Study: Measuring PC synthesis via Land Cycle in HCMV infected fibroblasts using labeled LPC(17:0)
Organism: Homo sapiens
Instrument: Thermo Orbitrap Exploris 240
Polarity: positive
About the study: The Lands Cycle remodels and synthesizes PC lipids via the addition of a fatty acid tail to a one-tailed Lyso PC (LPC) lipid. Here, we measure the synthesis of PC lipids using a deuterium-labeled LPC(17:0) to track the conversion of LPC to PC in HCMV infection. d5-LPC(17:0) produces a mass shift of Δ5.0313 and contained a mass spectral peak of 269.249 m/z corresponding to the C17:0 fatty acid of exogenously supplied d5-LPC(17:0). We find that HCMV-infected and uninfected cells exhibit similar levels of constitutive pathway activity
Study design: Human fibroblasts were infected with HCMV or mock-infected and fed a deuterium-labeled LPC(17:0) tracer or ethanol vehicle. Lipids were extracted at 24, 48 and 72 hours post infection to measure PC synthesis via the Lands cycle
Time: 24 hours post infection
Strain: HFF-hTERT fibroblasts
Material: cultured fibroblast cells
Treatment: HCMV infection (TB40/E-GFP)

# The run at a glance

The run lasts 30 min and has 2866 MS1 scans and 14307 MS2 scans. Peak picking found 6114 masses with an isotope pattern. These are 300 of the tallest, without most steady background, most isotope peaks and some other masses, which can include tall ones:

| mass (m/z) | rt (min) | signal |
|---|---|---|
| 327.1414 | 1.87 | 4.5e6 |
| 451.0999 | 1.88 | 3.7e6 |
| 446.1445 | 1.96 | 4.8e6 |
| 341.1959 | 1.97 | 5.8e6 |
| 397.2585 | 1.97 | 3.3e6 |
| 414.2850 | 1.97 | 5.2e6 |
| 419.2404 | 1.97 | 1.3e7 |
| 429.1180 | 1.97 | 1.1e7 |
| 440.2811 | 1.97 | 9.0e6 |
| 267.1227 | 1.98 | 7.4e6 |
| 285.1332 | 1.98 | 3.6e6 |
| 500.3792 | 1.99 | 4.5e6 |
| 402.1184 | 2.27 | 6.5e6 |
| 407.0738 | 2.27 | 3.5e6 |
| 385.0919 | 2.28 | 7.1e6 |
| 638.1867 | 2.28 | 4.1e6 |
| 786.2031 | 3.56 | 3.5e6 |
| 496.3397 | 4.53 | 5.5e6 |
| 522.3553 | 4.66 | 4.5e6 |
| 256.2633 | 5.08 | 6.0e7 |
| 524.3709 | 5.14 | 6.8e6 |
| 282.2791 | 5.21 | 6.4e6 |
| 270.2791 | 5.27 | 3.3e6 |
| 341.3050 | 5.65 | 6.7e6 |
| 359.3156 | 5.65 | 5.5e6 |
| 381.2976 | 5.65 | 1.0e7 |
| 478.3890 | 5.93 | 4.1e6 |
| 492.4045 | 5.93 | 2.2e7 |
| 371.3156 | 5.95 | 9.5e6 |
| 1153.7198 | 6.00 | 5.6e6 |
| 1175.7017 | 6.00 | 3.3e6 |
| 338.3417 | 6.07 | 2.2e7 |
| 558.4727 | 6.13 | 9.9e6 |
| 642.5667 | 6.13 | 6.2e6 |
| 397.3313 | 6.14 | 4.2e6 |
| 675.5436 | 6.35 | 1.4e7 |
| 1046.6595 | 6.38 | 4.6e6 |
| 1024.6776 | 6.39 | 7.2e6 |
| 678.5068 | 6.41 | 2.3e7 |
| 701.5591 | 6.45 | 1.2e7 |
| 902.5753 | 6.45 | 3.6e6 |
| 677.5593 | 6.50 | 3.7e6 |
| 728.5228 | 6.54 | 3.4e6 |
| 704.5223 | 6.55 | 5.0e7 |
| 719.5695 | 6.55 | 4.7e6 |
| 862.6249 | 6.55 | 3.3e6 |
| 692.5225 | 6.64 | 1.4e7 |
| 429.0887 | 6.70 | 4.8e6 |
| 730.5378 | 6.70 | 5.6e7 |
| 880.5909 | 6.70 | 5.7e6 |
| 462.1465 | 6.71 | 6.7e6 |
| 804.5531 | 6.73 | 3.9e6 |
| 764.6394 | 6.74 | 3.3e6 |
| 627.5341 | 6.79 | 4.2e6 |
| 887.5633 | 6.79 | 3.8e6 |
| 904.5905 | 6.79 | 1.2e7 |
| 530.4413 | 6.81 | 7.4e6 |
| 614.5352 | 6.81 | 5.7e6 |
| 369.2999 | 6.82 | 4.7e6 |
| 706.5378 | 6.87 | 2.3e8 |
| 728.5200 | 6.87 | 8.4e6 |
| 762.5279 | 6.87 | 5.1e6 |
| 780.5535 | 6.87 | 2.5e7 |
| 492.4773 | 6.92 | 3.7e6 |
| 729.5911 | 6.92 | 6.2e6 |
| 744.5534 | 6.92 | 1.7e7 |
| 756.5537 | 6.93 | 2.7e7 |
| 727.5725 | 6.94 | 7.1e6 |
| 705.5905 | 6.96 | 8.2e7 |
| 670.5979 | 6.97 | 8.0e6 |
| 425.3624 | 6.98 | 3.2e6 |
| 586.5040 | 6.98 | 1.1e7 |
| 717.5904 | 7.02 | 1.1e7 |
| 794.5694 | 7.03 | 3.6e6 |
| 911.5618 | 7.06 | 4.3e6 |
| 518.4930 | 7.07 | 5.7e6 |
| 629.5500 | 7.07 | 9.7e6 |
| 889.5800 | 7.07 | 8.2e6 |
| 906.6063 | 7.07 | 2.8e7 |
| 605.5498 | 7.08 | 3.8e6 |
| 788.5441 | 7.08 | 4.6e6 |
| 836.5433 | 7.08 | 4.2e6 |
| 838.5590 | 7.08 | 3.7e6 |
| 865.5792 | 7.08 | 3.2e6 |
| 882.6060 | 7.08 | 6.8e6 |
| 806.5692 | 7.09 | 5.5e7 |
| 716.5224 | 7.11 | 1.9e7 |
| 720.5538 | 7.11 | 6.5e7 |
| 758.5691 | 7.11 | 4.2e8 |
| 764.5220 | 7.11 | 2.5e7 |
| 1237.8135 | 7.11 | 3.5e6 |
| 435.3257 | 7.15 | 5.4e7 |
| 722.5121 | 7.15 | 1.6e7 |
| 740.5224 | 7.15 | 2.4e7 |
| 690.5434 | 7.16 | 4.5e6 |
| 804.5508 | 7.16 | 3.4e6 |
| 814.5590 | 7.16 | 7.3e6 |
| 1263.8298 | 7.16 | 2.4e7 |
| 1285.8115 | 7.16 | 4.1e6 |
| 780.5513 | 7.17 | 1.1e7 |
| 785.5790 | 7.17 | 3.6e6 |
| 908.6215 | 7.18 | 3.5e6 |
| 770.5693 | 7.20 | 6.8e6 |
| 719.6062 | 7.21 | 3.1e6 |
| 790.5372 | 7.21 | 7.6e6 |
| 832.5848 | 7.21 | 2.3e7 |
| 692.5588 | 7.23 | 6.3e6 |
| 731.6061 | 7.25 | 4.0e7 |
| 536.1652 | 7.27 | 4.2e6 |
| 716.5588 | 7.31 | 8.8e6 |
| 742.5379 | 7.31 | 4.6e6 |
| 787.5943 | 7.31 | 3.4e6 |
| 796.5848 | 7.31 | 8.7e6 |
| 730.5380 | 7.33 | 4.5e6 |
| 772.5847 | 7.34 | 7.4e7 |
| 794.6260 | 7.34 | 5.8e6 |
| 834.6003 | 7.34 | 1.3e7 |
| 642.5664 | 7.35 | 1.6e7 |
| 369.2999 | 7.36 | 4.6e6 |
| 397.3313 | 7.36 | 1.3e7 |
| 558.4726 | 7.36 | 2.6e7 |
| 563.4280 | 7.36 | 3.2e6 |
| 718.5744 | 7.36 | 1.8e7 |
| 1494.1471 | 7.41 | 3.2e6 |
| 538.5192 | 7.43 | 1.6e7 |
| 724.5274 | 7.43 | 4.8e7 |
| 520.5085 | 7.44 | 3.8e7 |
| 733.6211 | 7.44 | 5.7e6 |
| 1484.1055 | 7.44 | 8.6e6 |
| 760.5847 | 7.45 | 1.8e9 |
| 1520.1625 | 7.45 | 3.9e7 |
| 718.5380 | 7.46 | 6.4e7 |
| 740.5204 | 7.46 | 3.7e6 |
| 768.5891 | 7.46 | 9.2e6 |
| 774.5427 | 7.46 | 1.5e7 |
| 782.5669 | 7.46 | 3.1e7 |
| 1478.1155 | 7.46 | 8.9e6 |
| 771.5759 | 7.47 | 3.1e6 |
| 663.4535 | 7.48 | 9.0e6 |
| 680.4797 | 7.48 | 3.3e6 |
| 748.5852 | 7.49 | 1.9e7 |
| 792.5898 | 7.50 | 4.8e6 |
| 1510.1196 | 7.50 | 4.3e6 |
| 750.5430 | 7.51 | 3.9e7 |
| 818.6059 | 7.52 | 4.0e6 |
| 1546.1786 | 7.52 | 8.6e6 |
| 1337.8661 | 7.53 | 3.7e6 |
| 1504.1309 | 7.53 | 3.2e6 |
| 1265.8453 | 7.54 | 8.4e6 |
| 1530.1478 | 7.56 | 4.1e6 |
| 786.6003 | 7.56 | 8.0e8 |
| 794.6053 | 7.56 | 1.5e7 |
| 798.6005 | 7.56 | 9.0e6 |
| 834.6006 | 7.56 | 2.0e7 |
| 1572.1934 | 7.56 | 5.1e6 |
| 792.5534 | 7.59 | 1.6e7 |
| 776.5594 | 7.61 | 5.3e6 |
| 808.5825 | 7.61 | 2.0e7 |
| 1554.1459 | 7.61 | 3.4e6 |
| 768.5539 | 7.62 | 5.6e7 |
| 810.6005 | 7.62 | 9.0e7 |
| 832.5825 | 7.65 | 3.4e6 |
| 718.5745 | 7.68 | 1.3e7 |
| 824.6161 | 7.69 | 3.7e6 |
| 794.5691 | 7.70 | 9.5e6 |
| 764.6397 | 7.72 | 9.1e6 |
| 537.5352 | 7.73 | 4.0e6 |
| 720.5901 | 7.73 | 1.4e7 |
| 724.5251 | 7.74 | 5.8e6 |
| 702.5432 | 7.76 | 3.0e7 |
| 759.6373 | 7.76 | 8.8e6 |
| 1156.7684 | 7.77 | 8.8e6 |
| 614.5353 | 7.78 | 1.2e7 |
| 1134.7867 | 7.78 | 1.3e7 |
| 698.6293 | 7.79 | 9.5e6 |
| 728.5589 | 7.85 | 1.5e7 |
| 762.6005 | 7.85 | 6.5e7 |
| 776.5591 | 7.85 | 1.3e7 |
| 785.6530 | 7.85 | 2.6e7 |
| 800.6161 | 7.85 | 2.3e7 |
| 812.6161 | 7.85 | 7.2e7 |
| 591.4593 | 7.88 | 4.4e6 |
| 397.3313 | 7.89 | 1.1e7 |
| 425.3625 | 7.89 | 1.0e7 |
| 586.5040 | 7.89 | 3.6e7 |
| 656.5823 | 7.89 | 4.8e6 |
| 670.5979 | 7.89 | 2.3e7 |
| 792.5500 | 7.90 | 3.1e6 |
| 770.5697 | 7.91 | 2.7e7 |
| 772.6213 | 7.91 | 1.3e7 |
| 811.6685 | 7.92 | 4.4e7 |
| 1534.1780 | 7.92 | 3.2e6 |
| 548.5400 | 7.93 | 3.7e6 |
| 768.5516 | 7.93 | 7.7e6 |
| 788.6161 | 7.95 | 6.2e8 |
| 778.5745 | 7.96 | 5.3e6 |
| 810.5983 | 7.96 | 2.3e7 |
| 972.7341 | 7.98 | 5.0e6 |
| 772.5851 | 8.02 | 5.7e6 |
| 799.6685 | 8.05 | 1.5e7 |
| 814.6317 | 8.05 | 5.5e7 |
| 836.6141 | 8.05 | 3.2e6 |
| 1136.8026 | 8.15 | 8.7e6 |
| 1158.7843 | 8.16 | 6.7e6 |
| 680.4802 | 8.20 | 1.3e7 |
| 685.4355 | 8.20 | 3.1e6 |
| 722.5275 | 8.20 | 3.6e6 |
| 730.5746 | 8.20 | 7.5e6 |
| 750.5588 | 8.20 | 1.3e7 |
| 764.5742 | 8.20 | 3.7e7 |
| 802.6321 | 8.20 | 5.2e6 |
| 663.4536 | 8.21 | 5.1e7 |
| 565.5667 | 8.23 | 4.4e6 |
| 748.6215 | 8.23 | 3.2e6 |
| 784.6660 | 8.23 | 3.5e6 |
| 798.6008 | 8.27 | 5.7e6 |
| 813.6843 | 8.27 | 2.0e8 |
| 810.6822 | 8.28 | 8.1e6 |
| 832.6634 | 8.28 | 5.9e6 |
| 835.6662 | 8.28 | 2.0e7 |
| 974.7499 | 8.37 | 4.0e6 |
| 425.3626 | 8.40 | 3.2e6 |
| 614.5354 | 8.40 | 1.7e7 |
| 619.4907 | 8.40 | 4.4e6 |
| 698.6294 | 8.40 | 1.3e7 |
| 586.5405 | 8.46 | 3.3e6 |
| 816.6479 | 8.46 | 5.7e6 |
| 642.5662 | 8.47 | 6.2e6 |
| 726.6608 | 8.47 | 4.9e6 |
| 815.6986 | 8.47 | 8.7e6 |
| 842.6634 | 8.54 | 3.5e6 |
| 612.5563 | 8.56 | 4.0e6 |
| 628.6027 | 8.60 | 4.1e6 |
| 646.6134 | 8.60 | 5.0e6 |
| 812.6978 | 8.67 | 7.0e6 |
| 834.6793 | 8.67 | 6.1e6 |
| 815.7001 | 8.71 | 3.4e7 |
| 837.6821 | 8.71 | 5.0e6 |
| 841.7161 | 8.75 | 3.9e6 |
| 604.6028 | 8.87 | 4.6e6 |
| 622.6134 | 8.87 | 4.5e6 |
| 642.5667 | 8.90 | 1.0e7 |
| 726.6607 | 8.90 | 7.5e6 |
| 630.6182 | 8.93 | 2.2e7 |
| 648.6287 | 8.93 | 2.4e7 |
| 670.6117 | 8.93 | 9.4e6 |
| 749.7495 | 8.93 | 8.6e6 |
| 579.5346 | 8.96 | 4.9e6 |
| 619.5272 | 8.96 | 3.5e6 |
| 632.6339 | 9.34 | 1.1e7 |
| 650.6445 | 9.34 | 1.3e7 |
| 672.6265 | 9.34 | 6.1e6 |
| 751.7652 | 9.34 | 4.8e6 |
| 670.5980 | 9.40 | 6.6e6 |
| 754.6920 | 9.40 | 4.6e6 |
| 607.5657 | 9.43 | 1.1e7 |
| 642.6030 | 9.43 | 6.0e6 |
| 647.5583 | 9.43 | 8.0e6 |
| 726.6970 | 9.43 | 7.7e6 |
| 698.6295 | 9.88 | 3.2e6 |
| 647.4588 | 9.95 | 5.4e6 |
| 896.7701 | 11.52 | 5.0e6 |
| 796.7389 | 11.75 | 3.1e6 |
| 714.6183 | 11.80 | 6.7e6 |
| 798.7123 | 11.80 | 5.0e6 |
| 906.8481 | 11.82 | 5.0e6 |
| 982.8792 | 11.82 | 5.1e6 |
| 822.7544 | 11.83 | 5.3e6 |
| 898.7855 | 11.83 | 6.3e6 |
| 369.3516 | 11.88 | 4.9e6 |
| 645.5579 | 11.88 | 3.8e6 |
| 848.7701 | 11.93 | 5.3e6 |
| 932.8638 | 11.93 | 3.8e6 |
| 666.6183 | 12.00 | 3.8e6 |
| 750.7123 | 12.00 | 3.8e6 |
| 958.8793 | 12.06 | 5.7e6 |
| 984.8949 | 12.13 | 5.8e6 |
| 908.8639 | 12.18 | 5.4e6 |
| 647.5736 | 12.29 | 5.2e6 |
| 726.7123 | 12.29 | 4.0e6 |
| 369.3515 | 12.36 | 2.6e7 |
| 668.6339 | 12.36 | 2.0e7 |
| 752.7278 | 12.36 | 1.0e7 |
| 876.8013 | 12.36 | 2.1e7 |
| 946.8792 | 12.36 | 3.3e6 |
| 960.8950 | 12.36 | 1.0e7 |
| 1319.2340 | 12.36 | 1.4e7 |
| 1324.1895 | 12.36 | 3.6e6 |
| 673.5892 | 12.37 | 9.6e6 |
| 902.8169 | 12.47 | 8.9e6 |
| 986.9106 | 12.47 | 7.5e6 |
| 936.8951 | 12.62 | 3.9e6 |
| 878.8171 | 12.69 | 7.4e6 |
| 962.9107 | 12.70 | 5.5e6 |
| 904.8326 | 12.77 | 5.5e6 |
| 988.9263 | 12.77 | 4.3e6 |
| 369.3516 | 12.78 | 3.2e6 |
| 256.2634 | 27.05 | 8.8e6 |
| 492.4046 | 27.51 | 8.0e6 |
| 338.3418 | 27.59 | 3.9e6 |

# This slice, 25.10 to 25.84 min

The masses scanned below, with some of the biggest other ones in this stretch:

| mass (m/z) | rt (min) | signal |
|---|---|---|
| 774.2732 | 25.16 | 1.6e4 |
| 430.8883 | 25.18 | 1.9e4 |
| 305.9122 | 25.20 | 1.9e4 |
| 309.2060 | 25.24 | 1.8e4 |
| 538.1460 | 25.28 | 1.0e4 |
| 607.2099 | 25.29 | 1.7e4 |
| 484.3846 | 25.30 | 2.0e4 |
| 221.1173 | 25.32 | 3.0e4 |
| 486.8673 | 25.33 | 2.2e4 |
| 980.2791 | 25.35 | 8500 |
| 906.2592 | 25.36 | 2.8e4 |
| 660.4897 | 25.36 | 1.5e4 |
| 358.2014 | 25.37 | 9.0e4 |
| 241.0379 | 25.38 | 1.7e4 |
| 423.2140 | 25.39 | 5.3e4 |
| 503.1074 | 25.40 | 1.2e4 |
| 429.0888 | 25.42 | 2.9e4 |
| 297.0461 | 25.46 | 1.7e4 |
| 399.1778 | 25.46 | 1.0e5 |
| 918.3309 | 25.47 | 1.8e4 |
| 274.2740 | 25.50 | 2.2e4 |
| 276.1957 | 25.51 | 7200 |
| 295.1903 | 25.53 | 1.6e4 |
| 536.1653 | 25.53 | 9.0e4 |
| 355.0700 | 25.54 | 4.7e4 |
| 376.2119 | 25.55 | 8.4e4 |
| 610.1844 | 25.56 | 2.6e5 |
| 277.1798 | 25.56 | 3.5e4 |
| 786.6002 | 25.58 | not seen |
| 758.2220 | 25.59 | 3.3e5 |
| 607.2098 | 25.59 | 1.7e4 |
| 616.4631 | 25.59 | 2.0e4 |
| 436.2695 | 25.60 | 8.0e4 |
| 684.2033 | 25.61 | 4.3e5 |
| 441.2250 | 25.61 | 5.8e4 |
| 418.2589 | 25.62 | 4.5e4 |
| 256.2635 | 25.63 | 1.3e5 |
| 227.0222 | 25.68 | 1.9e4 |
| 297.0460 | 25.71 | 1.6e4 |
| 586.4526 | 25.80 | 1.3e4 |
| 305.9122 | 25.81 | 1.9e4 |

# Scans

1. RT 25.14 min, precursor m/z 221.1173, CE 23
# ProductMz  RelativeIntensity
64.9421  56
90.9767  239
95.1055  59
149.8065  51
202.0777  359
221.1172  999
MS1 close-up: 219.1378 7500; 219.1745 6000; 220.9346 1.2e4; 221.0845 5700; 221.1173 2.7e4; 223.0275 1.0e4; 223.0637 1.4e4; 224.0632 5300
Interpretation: Ion formula probably C13H17O3+. Possibly formed in the source.

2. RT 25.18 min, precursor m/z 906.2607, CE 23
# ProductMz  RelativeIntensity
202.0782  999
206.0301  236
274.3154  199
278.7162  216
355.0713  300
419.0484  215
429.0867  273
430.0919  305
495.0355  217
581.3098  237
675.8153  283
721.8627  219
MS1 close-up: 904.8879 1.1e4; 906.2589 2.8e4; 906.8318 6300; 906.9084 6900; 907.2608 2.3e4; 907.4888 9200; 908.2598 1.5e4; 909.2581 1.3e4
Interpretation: Reads as siloxane background ion. This scan alone may not settle the call. Confidence 0.93.

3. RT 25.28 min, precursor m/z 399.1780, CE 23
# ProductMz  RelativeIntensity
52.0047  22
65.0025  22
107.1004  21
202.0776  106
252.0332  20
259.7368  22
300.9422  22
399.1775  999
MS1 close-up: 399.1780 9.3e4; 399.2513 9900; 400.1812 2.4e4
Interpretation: Candidate ion formulas, none certain: C16H32O9P+, score 0.20. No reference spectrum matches.

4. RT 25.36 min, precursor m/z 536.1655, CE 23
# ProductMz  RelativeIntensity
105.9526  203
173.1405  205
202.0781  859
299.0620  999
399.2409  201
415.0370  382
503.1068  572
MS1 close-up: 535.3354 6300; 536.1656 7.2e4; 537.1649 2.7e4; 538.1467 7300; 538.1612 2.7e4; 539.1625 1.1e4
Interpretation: Reads as siloxane background ion. Confidence 0.95.

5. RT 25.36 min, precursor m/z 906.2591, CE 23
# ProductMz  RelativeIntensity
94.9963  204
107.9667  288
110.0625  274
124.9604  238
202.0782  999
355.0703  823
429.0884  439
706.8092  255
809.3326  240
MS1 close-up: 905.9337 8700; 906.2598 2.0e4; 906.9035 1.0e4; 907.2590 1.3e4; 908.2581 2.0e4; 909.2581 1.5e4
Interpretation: Reads as siloxane background ion. This scan alone may not settle the call. Confidence 0.93.

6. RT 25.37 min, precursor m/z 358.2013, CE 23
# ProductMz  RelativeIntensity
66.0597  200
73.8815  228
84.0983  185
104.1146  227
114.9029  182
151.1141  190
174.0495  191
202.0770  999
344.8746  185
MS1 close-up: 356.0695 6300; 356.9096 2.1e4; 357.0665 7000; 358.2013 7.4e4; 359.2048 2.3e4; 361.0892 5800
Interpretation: Ion formula probably C21H28NO4+. This scan alone may not settle the call. Much of the strong signal is not assigned to this ion.

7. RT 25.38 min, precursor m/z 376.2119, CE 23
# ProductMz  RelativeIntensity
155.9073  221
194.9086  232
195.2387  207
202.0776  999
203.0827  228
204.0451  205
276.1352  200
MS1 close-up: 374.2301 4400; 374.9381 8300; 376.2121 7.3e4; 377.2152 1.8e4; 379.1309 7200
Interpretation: Ion formula probably C21H30NO5+. Confidence 0.59.
Peak assignments: 276.1352 = C16H20O4+•

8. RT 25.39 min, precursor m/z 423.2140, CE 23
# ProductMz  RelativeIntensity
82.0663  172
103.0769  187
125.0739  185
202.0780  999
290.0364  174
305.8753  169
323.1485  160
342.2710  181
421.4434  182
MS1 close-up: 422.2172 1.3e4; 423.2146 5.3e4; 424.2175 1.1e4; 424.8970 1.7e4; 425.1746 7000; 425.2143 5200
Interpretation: Ion formula probably C24H32NaO5+. This ion alone may not settle the call. Much of the strong signal is not assigned to this ion.

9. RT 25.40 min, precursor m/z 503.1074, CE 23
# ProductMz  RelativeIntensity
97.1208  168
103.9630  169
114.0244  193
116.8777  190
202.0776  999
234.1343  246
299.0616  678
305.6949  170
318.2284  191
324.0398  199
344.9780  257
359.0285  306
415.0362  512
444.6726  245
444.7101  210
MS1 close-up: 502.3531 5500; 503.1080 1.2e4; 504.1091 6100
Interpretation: Reads as siloxane background ion. This scan alone may not settle the call. Confidence 0.93.

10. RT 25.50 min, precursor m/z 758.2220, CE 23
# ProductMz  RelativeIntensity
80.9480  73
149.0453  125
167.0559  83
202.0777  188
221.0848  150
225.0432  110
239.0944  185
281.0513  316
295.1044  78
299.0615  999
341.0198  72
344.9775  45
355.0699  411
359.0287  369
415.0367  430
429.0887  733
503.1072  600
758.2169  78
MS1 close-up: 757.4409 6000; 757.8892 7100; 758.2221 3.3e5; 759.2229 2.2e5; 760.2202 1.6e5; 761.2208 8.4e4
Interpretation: No formula scored well. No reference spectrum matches.

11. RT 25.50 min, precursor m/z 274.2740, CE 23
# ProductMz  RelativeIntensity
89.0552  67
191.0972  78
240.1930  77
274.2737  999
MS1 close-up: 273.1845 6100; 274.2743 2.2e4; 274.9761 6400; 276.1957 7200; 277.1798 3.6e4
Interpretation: Ion formula probably C16H36NO2+.

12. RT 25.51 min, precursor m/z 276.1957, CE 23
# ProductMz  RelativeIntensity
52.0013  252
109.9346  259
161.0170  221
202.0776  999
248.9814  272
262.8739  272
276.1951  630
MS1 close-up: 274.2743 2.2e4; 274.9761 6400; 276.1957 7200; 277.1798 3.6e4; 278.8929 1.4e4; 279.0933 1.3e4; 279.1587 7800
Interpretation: Ion formula probably C17H26NO2+. Much of the strong signal is not assigned to this ion.

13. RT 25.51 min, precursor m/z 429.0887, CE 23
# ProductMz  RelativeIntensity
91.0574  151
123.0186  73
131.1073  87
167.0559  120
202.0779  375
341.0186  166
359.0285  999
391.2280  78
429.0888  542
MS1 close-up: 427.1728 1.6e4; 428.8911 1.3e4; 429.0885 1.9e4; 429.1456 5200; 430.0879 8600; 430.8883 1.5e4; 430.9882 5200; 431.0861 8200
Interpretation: Reads as siloxane background ion. Confidence 0.95.

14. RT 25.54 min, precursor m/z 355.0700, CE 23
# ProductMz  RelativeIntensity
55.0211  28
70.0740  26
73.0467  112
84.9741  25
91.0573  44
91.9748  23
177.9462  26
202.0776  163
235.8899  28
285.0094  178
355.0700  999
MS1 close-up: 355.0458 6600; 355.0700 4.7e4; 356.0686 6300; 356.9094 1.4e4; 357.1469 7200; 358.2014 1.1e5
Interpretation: Reads as siloxane background ion. Confidence 0.95.

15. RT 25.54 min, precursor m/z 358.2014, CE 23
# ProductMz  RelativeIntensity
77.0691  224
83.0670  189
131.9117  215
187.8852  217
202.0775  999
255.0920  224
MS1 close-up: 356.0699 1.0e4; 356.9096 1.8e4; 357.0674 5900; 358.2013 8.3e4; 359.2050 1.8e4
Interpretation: Ion formula probably C21H28NO4+. This ion alone may not settle the call. Much of the strong signal is not assigned to this ion.

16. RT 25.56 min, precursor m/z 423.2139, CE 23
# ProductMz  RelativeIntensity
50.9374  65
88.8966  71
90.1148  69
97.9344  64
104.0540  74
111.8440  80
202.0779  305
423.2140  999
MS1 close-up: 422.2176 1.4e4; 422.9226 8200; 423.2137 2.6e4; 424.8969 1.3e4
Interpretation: Candidate ion formulas, none certain: C24H32NaO5+, score 0.10. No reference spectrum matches.

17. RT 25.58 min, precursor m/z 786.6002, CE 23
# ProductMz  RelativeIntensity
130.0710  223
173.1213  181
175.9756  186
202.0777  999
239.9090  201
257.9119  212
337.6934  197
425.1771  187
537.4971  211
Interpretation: Ion formula probably C44H85NO8P+.

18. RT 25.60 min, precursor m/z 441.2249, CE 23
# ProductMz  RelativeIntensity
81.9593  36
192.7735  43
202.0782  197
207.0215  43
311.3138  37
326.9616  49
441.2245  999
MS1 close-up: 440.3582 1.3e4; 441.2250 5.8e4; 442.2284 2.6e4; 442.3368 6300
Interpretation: Ion formula probably C24H34NaO6+.

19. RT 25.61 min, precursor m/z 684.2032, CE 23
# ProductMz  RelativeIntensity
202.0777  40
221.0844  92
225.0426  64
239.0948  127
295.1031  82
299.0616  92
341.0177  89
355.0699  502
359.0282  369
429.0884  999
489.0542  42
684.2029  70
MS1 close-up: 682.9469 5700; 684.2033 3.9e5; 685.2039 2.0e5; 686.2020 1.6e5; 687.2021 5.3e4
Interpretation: Reads as siloxane background ion. Confidence 0.95.

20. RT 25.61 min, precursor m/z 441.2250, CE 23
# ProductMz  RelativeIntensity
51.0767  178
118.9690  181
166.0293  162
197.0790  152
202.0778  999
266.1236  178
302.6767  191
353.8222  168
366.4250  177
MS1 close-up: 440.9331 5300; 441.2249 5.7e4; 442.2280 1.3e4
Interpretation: Ion formula probably C24H34NaO6+. This ion alone may not settle the call. Much of the strong signal is not assigned to this ion.

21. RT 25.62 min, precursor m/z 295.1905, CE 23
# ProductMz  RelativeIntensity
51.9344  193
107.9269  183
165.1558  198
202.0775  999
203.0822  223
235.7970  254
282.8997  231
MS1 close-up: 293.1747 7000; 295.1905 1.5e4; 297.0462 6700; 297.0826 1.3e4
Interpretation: Ion formula probably C17H27O4+. This scan alone may not settle the call. Much of the strong signal is not assigned to this ion.

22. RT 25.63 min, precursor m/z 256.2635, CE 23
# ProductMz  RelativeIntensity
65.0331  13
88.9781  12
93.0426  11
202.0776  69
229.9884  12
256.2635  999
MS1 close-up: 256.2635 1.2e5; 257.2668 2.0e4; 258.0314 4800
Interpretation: Ion formula probably C16H34NO+.

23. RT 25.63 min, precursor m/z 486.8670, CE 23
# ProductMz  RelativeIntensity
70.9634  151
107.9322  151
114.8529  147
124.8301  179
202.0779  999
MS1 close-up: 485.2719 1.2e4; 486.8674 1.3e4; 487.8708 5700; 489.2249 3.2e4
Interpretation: Reads as inorganic or metal-containing ion. Confidence 0.65.

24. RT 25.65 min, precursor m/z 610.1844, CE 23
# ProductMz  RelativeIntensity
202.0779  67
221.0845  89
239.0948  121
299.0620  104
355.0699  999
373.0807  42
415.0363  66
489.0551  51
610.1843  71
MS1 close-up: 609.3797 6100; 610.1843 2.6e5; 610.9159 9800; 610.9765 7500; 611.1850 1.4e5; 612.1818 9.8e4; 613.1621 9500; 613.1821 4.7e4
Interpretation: Reads as siloxane background ion. Confidence 0.95.

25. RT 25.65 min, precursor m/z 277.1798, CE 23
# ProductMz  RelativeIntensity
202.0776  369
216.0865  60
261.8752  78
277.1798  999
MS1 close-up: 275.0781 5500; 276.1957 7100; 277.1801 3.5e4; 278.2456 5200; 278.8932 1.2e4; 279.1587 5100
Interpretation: Ion formula probably C17H25O3+.

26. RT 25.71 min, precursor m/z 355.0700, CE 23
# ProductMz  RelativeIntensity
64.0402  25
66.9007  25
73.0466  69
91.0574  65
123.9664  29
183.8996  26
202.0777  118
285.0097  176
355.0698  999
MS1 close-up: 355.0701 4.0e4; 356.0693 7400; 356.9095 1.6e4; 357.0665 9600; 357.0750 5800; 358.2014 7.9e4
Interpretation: Reads as siloxane background ion. Confidence 0.95.

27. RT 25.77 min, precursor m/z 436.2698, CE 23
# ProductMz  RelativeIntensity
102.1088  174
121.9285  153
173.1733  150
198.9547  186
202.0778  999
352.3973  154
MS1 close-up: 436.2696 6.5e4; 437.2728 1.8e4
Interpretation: Ion formula probably C24H38NO6+. This scan alone may not settle the call. Confidence 0.76.

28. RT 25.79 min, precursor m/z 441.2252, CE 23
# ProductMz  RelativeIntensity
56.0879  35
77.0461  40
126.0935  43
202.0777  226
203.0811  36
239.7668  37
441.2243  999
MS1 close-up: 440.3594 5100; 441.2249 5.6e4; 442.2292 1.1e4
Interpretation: Ion formula probably C24H34NaO6+. This ion alone may not settle the call. Confidence 0.76.

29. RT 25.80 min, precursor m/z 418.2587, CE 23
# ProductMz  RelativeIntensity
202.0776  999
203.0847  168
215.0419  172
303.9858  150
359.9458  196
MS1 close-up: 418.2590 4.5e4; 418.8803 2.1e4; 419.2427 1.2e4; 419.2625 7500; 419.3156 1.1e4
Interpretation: Ion formula probably C24H36NO5+. This ion alone may not settle the call. Confidence 0.73.
Peak assignments: 203.0847 = C16H11+

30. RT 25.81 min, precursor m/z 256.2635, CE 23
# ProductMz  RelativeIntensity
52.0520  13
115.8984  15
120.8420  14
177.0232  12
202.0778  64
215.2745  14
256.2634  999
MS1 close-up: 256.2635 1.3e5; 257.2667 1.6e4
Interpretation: Ion formula probably C16H34NO+. This ion alone may not settle the call.

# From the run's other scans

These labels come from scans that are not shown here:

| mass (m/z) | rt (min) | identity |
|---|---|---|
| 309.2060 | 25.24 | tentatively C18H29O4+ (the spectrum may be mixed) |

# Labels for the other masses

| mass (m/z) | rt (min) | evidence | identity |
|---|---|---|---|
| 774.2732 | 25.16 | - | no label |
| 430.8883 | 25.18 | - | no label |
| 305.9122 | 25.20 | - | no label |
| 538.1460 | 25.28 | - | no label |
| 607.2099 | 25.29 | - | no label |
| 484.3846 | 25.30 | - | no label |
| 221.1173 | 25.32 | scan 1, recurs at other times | tentatively C13H17O3+ (perhaps background, or a peak's tail) |
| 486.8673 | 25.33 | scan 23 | probably an inorganic or metal-containing ion |
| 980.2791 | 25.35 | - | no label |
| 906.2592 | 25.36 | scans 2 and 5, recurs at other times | probably a siloxane background ion (perhaps background, or a peak's tail) |
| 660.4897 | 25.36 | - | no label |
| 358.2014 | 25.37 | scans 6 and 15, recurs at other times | tentatively C21H28NO4+ (the spectrum may be mixed) (perhaps background, or a peak's tail) |
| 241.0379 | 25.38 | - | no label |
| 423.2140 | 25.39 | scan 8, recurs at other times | tentatively C24H32NaO5+ (the spectrum may be mixed) (perhaps background, or a peak's tail) |
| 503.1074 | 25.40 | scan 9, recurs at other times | probably a siloxane background ion (perhaps background, or a peak's tail) |
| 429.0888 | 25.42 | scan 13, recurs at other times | probably a siloxane background ion (perhaps background, or a peak's tail) |
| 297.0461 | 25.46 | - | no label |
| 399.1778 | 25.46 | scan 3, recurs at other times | no label (perhaps background, or a peak's tail) |
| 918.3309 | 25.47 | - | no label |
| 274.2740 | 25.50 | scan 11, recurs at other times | tentatively C16H36NO2+ (perhaps background, or a peak's tail) |
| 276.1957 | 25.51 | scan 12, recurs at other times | tentatively C17H26NO2+ (the spectrum may be mixed) (perhaps background, or a peak's tail) |
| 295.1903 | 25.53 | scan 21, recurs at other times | tentatively C17H27O4+ (the spectrum may be mixed) (perhaps background, or a peak's tail) |
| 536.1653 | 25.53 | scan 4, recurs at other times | probably a siloxane background ion (perhaps background, or a peak's tail) |
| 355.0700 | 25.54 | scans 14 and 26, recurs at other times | probably a siloxane background ion (perhaps background, or a peak's tail) |
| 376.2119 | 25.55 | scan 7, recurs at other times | tentatively C21H30NO5+ (perhaps background, or a peak's tail) |
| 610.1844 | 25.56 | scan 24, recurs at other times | probably a siloxane background ion (perhaps background, or a peak's tail) |
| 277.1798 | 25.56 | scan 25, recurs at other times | tentatively C17H25O3+ (perhaps background, or a peak's tail) |
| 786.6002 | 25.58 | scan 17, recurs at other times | tentatively C44H85NO8P+ (not in the survey scan, so doubtful) (perhaps background, or a peak's tail) |
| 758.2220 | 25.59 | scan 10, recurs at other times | no label (perhaps background, or a peak's tail) |
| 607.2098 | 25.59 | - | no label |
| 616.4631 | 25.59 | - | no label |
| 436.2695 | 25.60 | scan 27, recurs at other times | tentatively C24H38NO6+ (perhaps background, or a peak's tail) |
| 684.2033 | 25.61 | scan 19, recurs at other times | probably a siloxane background ion (perhaps background, or a peak's tail) |
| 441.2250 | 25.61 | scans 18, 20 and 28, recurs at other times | tentatively C24H34NaO6+ (perhaps background, or a peak's tail) |
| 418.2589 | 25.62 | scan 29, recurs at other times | tentatively C24H36NO5+ (perhaps background, or a peak's tail) |
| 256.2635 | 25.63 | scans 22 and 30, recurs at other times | tentatively C16H34NO+ (perhaps background, or a peak's tail) |
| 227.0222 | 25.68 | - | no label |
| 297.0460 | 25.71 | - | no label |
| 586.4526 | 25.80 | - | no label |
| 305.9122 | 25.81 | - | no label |